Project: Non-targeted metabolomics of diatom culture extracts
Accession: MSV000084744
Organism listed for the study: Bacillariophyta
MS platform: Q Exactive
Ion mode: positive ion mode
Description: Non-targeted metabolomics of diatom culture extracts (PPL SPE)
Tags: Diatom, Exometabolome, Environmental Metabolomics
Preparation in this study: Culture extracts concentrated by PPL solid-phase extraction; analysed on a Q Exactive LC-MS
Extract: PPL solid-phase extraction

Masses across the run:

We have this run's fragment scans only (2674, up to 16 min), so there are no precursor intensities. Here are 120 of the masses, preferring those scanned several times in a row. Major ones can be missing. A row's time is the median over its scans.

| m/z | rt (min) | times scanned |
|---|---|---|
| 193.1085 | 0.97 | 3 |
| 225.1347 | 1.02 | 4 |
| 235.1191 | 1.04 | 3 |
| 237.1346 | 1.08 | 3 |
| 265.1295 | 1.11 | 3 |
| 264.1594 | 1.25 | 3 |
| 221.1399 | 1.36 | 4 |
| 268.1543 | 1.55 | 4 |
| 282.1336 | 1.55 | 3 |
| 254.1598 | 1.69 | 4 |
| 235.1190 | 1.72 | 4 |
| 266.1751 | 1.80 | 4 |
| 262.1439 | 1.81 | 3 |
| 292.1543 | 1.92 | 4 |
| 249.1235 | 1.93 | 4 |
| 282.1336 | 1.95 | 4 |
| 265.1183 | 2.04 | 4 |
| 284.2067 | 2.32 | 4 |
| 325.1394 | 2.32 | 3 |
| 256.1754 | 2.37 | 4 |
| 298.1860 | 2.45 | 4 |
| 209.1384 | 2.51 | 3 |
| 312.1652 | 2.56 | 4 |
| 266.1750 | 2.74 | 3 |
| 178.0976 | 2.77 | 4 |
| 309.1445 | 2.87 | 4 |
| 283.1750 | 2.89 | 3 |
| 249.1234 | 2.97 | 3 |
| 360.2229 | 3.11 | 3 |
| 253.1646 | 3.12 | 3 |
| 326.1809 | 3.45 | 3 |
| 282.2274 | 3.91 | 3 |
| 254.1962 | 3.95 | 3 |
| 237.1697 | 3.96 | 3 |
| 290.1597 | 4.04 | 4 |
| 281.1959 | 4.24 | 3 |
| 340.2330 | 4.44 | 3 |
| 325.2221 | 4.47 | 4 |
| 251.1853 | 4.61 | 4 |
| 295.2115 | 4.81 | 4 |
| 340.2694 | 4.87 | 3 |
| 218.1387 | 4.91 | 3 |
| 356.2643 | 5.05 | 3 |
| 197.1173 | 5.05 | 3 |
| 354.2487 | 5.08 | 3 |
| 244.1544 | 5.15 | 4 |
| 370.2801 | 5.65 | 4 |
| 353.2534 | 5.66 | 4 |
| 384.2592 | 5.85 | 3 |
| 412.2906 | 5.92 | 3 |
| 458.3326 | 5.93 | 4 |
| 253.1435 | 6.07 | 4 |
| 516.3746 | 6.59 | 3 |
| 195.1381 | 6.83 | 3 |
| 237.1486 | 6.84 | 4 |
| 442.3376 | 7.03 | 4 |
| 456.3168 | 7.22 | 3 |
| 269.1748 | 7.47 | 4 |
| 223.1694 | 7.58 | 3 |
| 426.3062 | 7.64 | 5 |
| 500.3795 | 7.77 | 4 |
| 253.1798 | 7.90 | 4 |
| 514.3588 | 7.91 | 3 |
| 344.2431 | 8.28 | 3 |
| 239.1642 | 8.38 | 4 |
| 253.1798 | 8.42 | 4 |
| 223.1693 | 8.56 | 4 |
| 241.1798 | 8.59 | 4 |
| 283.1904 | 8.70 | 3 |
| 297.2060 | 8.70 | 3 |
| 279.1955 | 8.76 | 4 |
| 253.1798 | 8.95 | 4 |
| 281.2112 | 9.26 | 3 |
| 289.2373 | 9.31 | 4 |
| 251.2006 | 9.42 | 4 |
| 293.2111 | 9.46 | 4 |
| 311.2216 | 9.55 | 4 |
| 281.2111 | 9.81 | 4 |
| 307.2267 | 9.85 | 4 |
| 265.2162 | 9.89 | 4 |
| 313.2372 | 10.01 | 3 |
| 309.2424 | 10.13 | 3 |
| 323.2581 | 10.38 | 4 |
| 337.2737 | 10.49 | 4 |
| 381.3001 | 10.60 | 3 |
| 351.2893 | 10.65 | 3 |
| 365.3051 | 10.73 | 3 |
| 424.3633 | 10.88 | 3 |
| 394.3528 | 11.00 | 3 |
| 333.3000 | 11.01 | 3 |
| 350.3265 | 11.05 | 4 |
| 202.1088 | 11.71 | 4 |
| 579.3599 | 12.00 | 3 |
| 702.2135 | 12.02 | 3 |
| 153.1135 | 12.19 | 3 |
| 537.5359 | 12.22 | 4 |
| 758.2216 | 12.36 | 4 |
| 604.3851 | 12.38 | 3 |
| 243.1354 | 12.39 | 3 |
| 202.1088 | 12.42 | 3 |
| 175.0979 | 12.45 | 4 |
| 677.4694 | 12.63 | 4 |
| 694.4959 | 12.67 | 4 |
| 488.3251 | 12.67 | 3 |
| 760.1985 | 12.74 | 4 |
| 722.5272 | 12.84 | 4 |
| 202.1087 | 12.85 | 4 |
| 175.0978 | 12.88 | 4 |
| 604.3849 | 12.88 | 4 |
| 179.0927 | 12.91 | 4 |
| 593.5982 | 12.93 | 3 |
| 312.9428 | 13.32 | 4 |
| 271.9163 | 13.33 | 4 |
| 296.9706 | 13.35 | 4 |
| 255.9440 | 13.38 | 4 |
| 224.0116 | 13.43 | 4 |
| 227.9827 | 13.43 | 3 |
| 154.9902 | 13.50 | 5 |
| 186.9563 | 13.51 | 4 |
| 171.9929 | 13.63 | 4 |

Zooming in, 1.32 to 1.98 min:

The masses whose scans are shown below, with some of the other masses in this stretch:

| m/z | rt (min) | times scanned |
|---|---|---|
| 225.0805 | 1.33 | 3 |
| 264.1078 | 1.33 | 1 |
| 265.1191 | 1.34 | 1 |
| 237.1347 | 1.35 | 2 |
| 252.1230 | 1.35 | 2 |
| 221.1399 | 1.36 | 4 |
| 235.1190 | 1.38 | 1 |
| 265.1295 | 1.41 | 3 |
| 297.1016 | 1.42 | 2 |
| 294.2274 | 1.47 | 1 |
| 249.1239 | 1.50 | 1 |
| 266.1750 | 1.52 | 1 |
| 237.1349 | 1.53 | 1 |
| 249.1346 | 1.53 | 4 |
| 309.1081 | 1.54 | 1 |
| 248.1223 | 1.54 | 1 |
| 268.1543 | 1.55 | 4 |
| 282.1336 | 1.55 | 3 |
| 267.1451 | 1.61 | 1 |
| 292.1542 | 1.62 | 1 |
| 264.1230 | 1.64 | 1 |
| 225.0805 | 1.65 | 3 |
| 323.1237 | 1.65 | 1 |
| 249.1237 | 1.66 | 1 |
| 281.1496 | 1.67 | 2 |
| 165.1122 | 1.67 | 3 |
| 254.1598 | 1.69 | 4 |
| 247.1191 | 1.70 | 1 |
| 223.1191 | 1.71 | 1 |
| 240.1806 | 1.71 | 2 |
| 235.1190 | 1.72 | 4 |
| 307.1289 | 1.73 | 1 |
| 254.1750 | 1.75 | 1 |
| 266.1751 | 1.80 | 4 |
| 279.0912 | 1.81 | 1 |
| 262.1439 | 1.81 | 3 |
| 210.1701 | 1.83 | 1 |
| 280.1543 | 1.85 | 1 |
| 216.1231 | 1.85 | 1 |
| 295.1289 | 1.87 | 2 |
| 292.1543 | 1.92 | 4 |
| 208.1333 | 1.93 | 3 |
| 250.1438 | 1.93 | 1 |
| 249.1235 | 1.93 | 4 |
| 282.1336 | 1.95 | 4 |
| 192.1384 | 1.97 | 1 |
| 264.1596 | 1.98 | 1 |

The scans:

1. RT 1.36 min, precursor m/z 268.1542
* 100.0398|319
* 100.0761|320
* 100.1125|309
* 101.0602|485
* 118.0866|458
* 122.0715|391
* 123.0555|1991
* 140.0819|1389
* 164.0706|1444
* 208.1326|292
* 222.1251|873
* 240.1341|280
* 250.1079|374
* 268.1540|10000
Ion formula probably C14H22NO4+. This scan alone may not settle the call.

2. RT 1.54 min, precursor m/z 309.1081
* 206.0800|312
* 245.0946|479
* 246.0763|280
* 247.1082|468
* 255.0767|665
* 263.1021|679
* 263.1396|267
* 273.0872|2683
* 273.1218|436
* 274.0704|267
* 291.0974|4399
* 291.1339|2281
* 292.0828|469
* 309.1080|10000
Likely formula C14H16N2O6 ([M+H]+, ion C14H17N2O6+).

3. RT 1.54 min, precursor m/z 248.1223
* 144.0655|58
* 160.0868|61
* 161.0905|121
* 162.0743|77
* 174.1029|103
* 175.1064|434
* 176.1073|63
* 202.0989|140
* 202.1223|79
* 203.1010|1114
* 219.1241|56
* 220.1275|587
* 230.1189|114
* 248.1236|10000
Losses from the precursor: CO to 220.1275, CH3NO to 203.1010. Small ions: 174.1029 C10H12N3+, 144.0655 C6H10NO3+.

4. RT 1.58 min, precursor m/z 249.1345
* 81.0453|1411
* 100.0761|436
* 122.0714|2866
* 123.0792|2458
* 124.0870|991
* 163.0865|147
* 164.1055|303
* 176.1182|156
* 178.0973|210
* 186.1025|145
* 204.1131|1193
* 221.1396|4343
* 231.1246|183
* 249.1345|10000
Likely formula C12H16N4O2 ([M+H]+, ion C12H17N4O2+). (p = 0.85).
Assigned peaks: m/z 81.0453 C4H5N2+ (C8H12N2O2 lost); m/z 100.0761 C5H10NO+ (C7H7N3O lost); m/z 122.0714 C6H8N3+ (C6H9NO2 lost); m/z 124.0870 C6H10N3+ (C6H7NO2 lost); m/z 178.0973 C9H12N3O+ (C3H5NO lost); m/z 204.1131 C11H14N3O+ (CH3NO lost); m/z 231.1246 C12H15N4O+ (H2O lost); m/z 249.1345 C12H17N4O2+ precursor
Candidates for C12H16N4O2 [M+H]+, with the chance of each: CC(=CC=CO)N(C=O)Cc1cnc(C)nc1N (in silico), p=0.13; not listed, p=0.87

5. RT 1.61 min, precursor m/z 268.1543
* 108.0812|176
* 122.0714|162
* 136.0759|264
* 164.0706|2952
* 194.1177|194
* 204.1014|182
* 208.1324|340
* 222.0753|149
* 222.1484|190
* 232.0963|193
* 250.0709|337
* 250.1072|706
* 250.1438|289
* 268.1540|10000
Likely formula C14H21NO4 ([M+H]+, ion C14H22NO4+). (p = 0.84).
Assigned peaks: m/z 108.0812 C7H10N+ (C7H12O4 lost); m/z 136.0759 C8H10NO+ (C6H12O3 lost); m/z 164.0706 C9H10NO2+ (C5H12O2 lost); m/z 194.1177 C11H16NO2+ (C3H6O2 lost); m/z 250.1438 C14H20NO3+ (H2O lost); m/z 268.1540 C14H22NO4+ precursor

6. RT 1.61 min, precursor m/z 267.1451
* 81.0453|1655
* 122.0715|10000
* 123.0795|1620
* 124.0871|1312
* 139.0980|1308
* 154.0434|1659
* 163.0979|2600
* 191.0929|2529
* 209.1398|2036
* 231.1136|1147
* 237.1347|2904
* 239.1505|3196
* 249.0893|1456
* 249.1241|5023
Losses from the precursor: CO to 239.1505, CH2O to 237.1347. Small ions: 163.0979 C8H11N4+, 139.0980 C6H11N4+, 124.0871 C6H10N3+, 122.0715 C6H8N3+, 81.0453 C4H5N2+.

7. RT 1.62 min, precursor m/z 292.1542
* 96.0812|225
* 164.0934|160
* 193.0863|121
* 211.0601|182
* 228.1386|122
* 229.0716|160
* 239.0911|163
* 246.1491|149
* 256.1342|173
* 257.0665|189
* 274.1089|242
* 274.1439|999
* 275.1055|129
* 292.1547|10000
Likely formula C16H21NO4 ([M+H]+, ion C16H22NO4+). (p = 0.87).
Assigned peaks: m/z 96.0812 C6H10N+ (C10H12O4 lost); m/z 193.0863 C11H13O3+ (C5H9NO lost); m/z 228.1386 C15H18NO+ (CH2O2 + H2O lost); m/z 246.1491 C15H20NO2+ (CH2O2 lost); m/z 256.1342 C16H18NO2+ (2 H2O lost); m/z 274.1439 C16H20NO3+ (H2O lost); m/z 292.1547 C16H22NO4+ precursor
Candidates for C16H21NO4 [M+H]+, with the chance of each: O=C1CC2CC3C(=O)C4(O)N5CCCC13C4(C2)C(O)CC5, p=0.10; not listed, p=0.90

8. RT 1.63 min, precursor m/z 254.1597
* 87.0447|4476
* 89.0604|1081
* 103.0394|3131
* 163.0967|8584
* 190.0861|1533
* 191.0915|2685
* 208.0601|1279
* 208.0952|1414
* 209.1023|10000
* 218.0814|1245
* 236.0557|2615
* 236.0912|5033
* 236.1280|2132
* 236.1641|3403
Likely formula C10H20O6 ([M+NH4]+, ion C10H24NO6+). (p = 0.78).
Assigned peaks: m/z 87.0447 C4H7O2+; m/z 89.0604 C4H9O2+ (C6H15NO4 lost); m/z 103.0394 C4H7O3+; m/z 163.0967 C7H15O4+ (C3H9NO2 lost); m/z 191.0915 C8H15O5+; m/z 209.1023 C8H17O6+ (C2H7N lost)

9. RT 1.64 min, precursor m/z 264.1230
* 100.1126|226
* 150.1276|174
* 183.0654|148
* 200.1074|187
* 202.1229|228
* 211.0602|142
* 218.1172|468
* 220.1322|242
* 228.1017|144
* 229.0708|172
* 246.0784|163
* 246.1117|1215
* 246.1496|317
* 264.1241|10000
Ion formula C14H18NO4+; adduct and structure open.

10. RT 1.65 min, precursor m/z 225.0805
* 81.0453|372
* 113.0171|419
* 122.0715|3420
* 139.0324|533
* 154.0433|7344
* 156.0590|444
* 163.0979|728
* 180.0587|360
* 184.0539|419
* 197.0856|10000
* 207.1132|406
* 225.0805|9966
Likely formula C9H12N4OS ([M+H]+, ion C9H13N4OS+). (p = 0.86).
Assigned peaks: m/z 113.0171 C4H5N2S+ (C5H8N2O lost); m/z 122.0715 C6H8N3+ (C3H5NOS lost); m/z 139.0324 C6H7N2S+ (C3H6N2O lost); m/z 154.0433 C6H8N3S+ (C3H5NO lost); m/z 156.0590 C6H10N3S+ (C3H3NO lost); m/z 163.0979 C8H11N4+ (CH2OS lost); m/z 184.0539 C7H10N3OS+ (C2H3N lost); m/z 197.0856 C8H13N4S+ (CO lost); m/z 225.0805 C9H13N4OS+ precursor

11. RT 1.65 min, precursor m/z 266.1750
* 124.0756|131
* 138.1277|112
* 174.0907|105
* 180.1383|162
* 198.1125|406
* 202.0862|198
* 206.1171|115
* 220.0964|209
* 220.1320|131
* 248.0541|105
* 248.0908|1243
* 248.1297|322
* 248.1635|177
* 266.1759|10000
Ion formula C15H24NO3+; adduct and structure open.

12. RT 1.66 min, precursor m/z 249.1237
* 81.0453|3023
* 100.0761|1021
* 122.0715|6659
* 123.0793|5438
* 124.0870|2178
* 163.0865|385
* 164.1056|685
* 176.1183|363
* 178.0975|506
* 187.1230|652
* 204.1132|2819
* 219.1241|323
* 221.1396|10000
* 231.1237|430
Ion formula C13H17N2O3+; adduct and structure open. This scan alone may not settle the call.

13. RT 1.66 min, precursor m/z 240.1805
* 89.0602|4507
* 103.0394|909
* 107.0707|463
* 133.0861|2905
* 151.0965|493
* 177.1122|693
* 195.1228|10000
[M+NH4]+ of C10H22O5, probably 3,6,9,12-Tetraoxatetradecan-1-ol, CCOCCOCCOCCOCCO. (p = 0.73).
Assigned peaks: m/z 89.0602 C4H9O2+; m/z 103.0394 C4H7O3+; m/z 107.0707 C4H11O3+ (*OCCOCCO); m/z 151.0965 C6H15O4+ (*OCCOCCOCCO); m/z 177.1122 C8H17O4+; m/z 195.1228 C8H19O5+ (C2H7N lost)
Candidates for C10H22O5 [M+NH4]+, with the chance of each: 3,6,9,12-Tetraoxatetradecan-1-ol, CCOCCOCCOCCOCCO, p=0.73; not listed, p=0.27

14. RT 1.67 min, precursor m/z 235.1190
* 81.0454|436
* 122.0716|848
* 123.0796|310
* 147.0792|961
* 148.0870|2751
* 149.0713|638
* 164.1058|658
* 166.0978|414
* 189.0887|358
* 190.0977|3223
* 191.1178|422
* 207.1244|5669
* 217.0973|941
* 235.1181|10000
Losses from the precursor: CO to 207.1244, CH3NO to 190.0977. Candidate ion formulas, none certain: C11H15N4O2+, score 0.85. Assuming C11H15N4O2+: fragment formulas: 207.1244 C10H15N4O+, 190.0977 C10H12N3O+, 166.0978 C8H12N3O+, 149.0713 C8H9N2O+, 148.0870 C8H10N3+, 122.0716 C6H8N3+, 81.0454 C4H5N2+.

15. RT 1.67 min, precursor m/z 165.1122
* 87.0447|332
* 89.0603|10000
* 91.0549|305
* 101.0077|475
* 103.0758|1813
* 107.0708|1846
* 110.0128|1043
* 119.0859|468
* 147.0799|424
Likely formula C7H16O4 ([M+H]+, ion C7H17O4+). (p = 0.98).
Assigned peaks: m/z 89.0603 C4H9O2+ (C3H8O2 lost); m/z 103.0758 C5H11O2+ (C2H6O2 lost); m/z 107.0708 C4H11O3+ (C3H6O lost)

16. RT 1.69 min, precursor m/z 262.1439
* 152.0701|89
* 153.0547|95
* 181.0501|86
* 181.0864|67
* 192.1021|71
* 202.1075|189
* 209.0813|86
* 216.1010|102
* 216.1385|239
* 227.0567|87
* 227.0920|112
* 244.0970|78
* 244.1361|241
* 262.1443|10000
Likely formula C15H19NO3 ([M+H]+, ion C15H20NO3+).

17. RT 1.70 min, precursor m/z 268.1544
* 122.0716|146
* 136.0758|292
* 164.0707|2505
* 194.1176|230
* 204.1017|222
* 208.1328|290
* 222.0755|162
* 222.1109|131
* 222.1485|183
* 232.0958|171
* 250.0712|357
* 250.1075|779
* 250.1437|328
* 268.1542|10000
Likely formula C14H21NO4 ([M+H]+, ion C14H22NO4+). (p = 0.84).
Assigned peaks: m/z 136.0758 C8H10NO+ (C6H12O3 lost); m/z 164.0707 C9H10NO2+ (C5H12O2 lost); m/z 194.1176 C11H16NO2+ (C3H6O2 lost); m/z 204.1017 C12H14NO2+; m/z 250.1437 C14H20NO3+ (H2O lost); m/z 268.1542 C14H22NO4+ precursor

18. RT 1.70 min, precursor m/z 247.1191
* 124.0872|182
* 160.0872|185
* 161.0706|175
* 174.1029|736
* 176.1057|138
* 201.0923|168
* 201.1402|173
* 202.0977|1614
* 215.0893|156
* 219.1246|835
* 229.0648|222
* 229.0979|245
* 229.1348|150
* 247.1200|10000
Ion formula probably C12H15N4O2+. The call may need more than this one scan. (p = 0.73).
Assigned peaks: m/z 124.0872 C6H10N3+ (C6H5NO2 lost); m/z 160.0872 C9H10N3+ (C3H5NO2 lost); m/z 161.0706 C9H9N2O+ (C3H6N2O lost); m/z 174.1029 C10H12N3+ (C2H3NO2 lost); m/z 202.0977 C11H12N3O+ (CH3NO lost); m/z 219.1246 C11H15N4O+ (CO lost); m/z 247.1200 C12H15N4O2+ precursor

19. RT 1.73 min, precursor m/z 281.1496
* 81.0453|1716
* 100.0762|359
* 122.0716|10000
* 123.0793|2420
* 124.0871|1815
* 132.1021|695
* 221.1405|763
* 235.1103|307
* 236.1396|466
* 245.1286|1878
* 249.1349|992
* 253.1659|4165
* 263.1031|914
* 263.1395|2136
Losses from the precursor: H2O to 263.1395, 2 H2O to 245.1286. Small ions: 132.1021 C6H14NO2+, 124.0871 C6H10N3+, 122.0716 C6H8N3+, 81.0453 C4H5N2+.

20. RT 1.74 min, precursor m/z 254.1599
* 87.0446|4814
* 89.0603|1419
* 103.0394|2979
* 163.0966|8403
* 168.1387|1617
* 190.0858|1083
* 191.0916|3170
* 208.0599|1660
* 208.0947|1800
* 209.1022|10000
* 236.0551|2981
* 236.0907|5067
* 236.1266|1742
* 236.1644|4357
Likely formula C10H20O6 ([M+NH4]+, ion C10H24NO6+). (p = 0.78).
Assigned peaks: m/z 87.0446 C4H7O2+; m/z 89.0603 C4H9O2+ (C6H15NO4 lost); m/z 103.0394 C4H7O3+; m/z 163.0966 C7H15O4+ (C3H9NO2 lost); m/z 191.0916 C8H15O5+; m/z 209.1022 C8H17O6+ (C2H7N lost)

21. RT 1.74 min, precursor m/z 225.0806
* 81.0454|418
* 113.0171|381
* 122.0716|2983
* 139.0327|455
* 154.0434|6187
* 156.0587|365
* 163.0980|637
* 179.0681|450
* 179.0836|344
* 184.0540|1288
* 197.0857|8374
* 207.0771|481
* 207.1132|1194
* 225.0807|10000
Likely formula C9H12N4OS ([M+H]+, ion C9H13N4OS+). (p = 0.85).
Assigned peaks: m/z 81.0454 C4H5N2+ (C5H8N2OS lost); m/z 113.0171 C4H5N2S+ (C5H8N2O lost); m/z 122.0716 C6H8N3+ (C3H5NOS lost); m/z 139.0327 C6H7N2S+ (C3H6N2O lost); m/z 154.0434 C6H8N3S+ (C3H5NO lost); m/z 156.0587 C6H10N3S+ (C3H3NO lost); m/z 163.0980 C8H11N4+ (CH2OS lost); m/z 184.0540 C7H10N3OS+ (C2H3N lost); m/z 197.0857 C8H13N4S+ (CO lost); m/z 225.0807 C9H13N4OS+ precursor

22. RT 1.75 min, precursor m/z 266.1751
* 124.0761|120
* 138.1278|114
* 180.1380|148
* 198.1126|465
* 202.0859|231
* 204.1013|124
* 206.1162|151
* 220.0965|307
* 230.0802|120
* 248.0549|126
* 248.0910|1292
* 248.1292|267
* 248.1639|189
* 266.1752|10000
Ion formula C15H24NO3+; adduct and structure open.

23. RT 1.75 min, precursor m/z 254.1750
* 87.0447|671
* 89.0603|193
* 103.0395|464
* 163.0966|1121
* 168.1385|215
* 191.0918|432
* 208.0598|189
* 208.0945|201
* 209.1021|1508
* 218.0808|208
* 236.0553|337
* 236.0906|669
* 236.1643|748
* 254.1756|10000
Ion formula probably C14H24NO3+. This scan alone may not settle the call.

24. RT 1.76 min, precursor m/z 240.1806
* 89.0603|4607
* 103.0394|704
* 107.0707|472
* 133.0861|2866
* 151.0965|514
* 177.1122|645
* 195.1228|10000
[M+NH4]+ of C10H22O5, probably 3,6,9,12-Tetraoxatetradecan-1-ol, CCOCCOCCOCCOCCO. (p = 0.73). Likely class: Organooxygen compounds.
Assigned peaks: m/z 89.0603 C4H9O2+; m/z 103.0394 C4H7O3+; m/z 107.0707 C4H11O3+ (*OCCOCCO); m/z 151.0965 C6H15O4+ (*OCCOCCOCCO); m/z 177.1122 C8H17O4+; m/z 195.1228 C8H19O5+ (C2H7N lost)
Candidates for C10H22O5 [M+NH4]+, with the chance of each: 3,6,9,12-Tetraoxatetradecan-1-ol, CCOCCOCCOCCOCCO, p=0.73; not listed, p=0.27

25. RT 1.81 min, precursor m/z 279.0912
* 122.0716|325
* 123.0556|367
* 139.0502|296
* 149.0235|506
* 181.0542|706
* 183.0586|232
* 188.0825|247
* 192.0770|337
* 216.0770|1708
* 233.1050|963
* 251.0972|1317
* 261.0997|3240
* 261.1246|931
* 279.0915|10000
Losses from the precursor: CO to 251.0972. Small ions: 139.0502 C6H7N2O2+, 123.0556 C6H7N2O+, 122.0716 C6H8N3+.

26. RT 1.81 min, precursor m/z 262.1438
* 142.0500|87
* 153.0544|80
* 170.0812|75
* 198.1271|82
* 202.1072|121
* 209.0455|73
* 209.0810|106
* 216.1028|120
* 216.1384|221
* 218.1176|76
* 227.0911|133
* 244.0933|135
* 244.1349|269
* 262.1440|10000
Likely formula C15H19NO3 ([M+H]+, ion C15H20NO3+). (p = 0.76).
Assigned peaks: m/z 142.0500 C6H8NO3+ (C9H12 lost); m/z 153.0544 C8H9O3+ (C7H11N lost); m/z 170.0812 C8H12NO3+ (C7H8 lost); m/z 216.1028 C13H14NO2+ (C2H6O lost); m/z 216.1384 C14H18NO+ (CH2O2 lost); m/z 218.1176 C13H16NO2+ (C2H4O lost); m/z 244.1349 C15H18NO2+ (H2O lost); m/z 262.1440 C15H20NO3+ precursor
Candidates for C15H19NO3 [M+H]+, with the chance of each: Ximoprofen, CC(C(=O)O)c1ccc(C2CCCC(=NO)C2)cc1, p=0.15; not listed, p=0.85

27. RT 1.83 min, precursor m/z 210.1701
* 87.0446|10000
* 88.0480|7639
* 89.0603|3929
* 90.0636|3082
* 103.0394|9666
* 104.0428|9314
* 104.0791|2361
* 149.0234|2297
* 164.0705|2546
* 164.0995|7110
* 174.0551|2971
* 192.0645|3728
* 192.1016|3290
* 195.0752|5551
Not annotated.

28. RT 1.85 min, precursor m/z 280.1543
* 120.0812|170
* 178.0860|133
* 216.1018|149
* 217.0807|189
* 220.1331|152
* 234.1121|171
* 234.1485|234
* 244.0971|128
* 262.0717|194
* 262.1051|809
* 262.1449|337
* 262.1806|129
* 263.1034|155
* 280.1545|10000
Ion formula C15H22NO4+; adduct and structure open.

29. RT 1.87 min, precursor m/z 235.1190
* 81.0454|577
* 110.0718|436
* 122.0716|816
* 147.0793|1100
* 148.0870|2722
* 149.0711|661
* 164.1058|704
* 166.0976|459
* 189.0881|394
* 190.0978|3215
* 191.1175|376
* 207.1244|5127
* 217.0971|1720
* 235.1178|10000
Losses from the precursor: CO to 207.1244, CH3NO to 190.0978. Candidate ion formulas, none certain: C11H15N4O2+, score 0.86. Assuming C11H15N4O2+: peaks explained: 207.1244 C10H15N4O+, 190.0978 C10H12N3O+, 166.0976 C8H12N3O+, 149.0711 C8H9N2O+, 148.0870 C8H10N3+, 122.0716 C6H8N3+, 110.0718 C5H8N3+, 81.0454 C4H5N2+.

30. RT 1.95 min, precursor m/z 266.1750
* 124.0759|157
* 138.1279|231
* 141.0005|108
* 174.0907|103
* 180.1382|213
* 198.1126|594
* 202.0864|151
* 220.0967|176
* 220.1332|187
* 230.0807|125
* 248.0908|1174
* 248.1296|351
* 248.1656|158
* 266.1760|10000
Ion formula C15H24NO3+; adduct and structure open.

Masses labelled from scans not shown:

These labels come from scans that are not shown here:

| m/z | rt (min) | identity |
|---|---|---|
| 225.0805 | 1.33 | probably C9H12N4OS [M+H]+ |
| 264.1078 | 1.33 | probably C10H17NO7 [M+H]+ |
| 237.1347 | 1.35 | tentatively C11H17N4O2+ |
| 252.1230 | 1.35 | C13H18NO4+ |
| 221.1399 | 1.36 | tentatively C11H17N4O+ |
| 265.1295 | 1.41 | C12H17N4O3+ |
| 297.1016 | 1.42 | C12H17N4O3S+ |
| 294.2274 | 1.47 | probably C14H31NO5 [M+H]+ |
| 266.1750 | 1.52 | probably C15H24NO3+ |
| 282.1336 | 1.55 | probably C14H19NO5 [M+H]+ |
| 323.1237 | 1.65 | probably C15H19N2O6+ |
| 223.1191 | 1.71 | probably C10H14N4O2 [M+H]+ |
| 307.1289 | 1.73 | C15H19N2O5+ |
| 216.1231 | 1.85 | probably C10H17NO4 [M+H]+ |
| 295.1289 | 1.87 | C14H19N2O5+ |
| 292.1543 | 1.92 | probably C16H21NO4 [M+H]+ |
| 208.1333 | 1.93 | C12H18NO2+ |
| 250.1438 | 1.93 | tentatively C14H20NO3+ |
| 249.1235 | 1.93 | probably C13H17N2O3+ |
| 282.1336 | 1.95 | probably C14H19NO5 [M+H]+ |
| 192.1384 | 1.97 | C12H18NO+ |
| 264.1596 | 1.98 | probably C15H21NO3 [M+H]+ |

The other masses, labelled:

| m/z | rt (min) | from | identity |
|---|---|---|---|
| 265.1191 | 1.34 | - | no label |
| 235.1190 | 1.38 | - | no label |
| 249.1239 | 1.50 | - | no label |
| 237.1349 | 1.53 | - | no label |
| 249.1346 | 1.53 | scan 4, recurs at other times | probably C12H16N4O2 [M+H]+ (perhaps background, or a peak's tail) |
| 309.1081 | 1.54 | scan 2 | probably C14H16N2O6 [M+H]+ |
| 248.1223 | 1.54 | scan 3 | no label |
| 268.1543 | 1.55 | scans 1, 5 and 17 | probably C14H21NO4 [M+H]+ |
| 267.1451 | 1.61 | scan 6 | no label |
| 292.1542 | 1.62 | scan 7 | probably C16H21NO4 [M+H]+ |
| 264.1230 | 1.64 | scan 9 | probably C14H18NO4+ |
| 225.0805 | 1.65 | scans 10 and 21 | probably C9H12N4OS [M+H]+ |
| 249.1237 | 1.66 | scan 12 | probably C13H17N2O3+ |
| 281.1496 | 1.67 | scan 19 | no label |
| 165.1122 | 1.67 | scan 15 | probably C7H16O4 [M+H]+ |
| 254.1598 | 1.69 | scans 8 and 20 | probably C10H20O6 [M+NH4]+ |
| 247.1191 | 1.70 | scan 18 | tentatively C12H15N4O2+ |
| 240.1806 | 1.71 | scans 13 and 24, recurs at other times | likely 3,6,9,12-Tetraoxatetradecan-1-ol, C10H22O5 [M+NH4]+, usually a lab contaminant (perhaps background, or a peak's tail) |
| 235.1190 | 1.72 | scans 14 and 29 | no label |
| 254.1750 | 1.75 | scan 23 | tentatively C14H24NO3+ |
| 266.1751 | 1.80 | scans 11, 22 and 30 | probably C15H24NO3+ |
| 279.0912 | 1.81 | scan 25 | no label |
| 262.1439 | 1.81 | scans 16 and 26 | probably C15H19NO3 [M+H]+ |
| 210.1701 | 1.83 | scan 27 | no label |
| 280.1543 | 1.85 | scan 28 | probably C15H22NO4+ |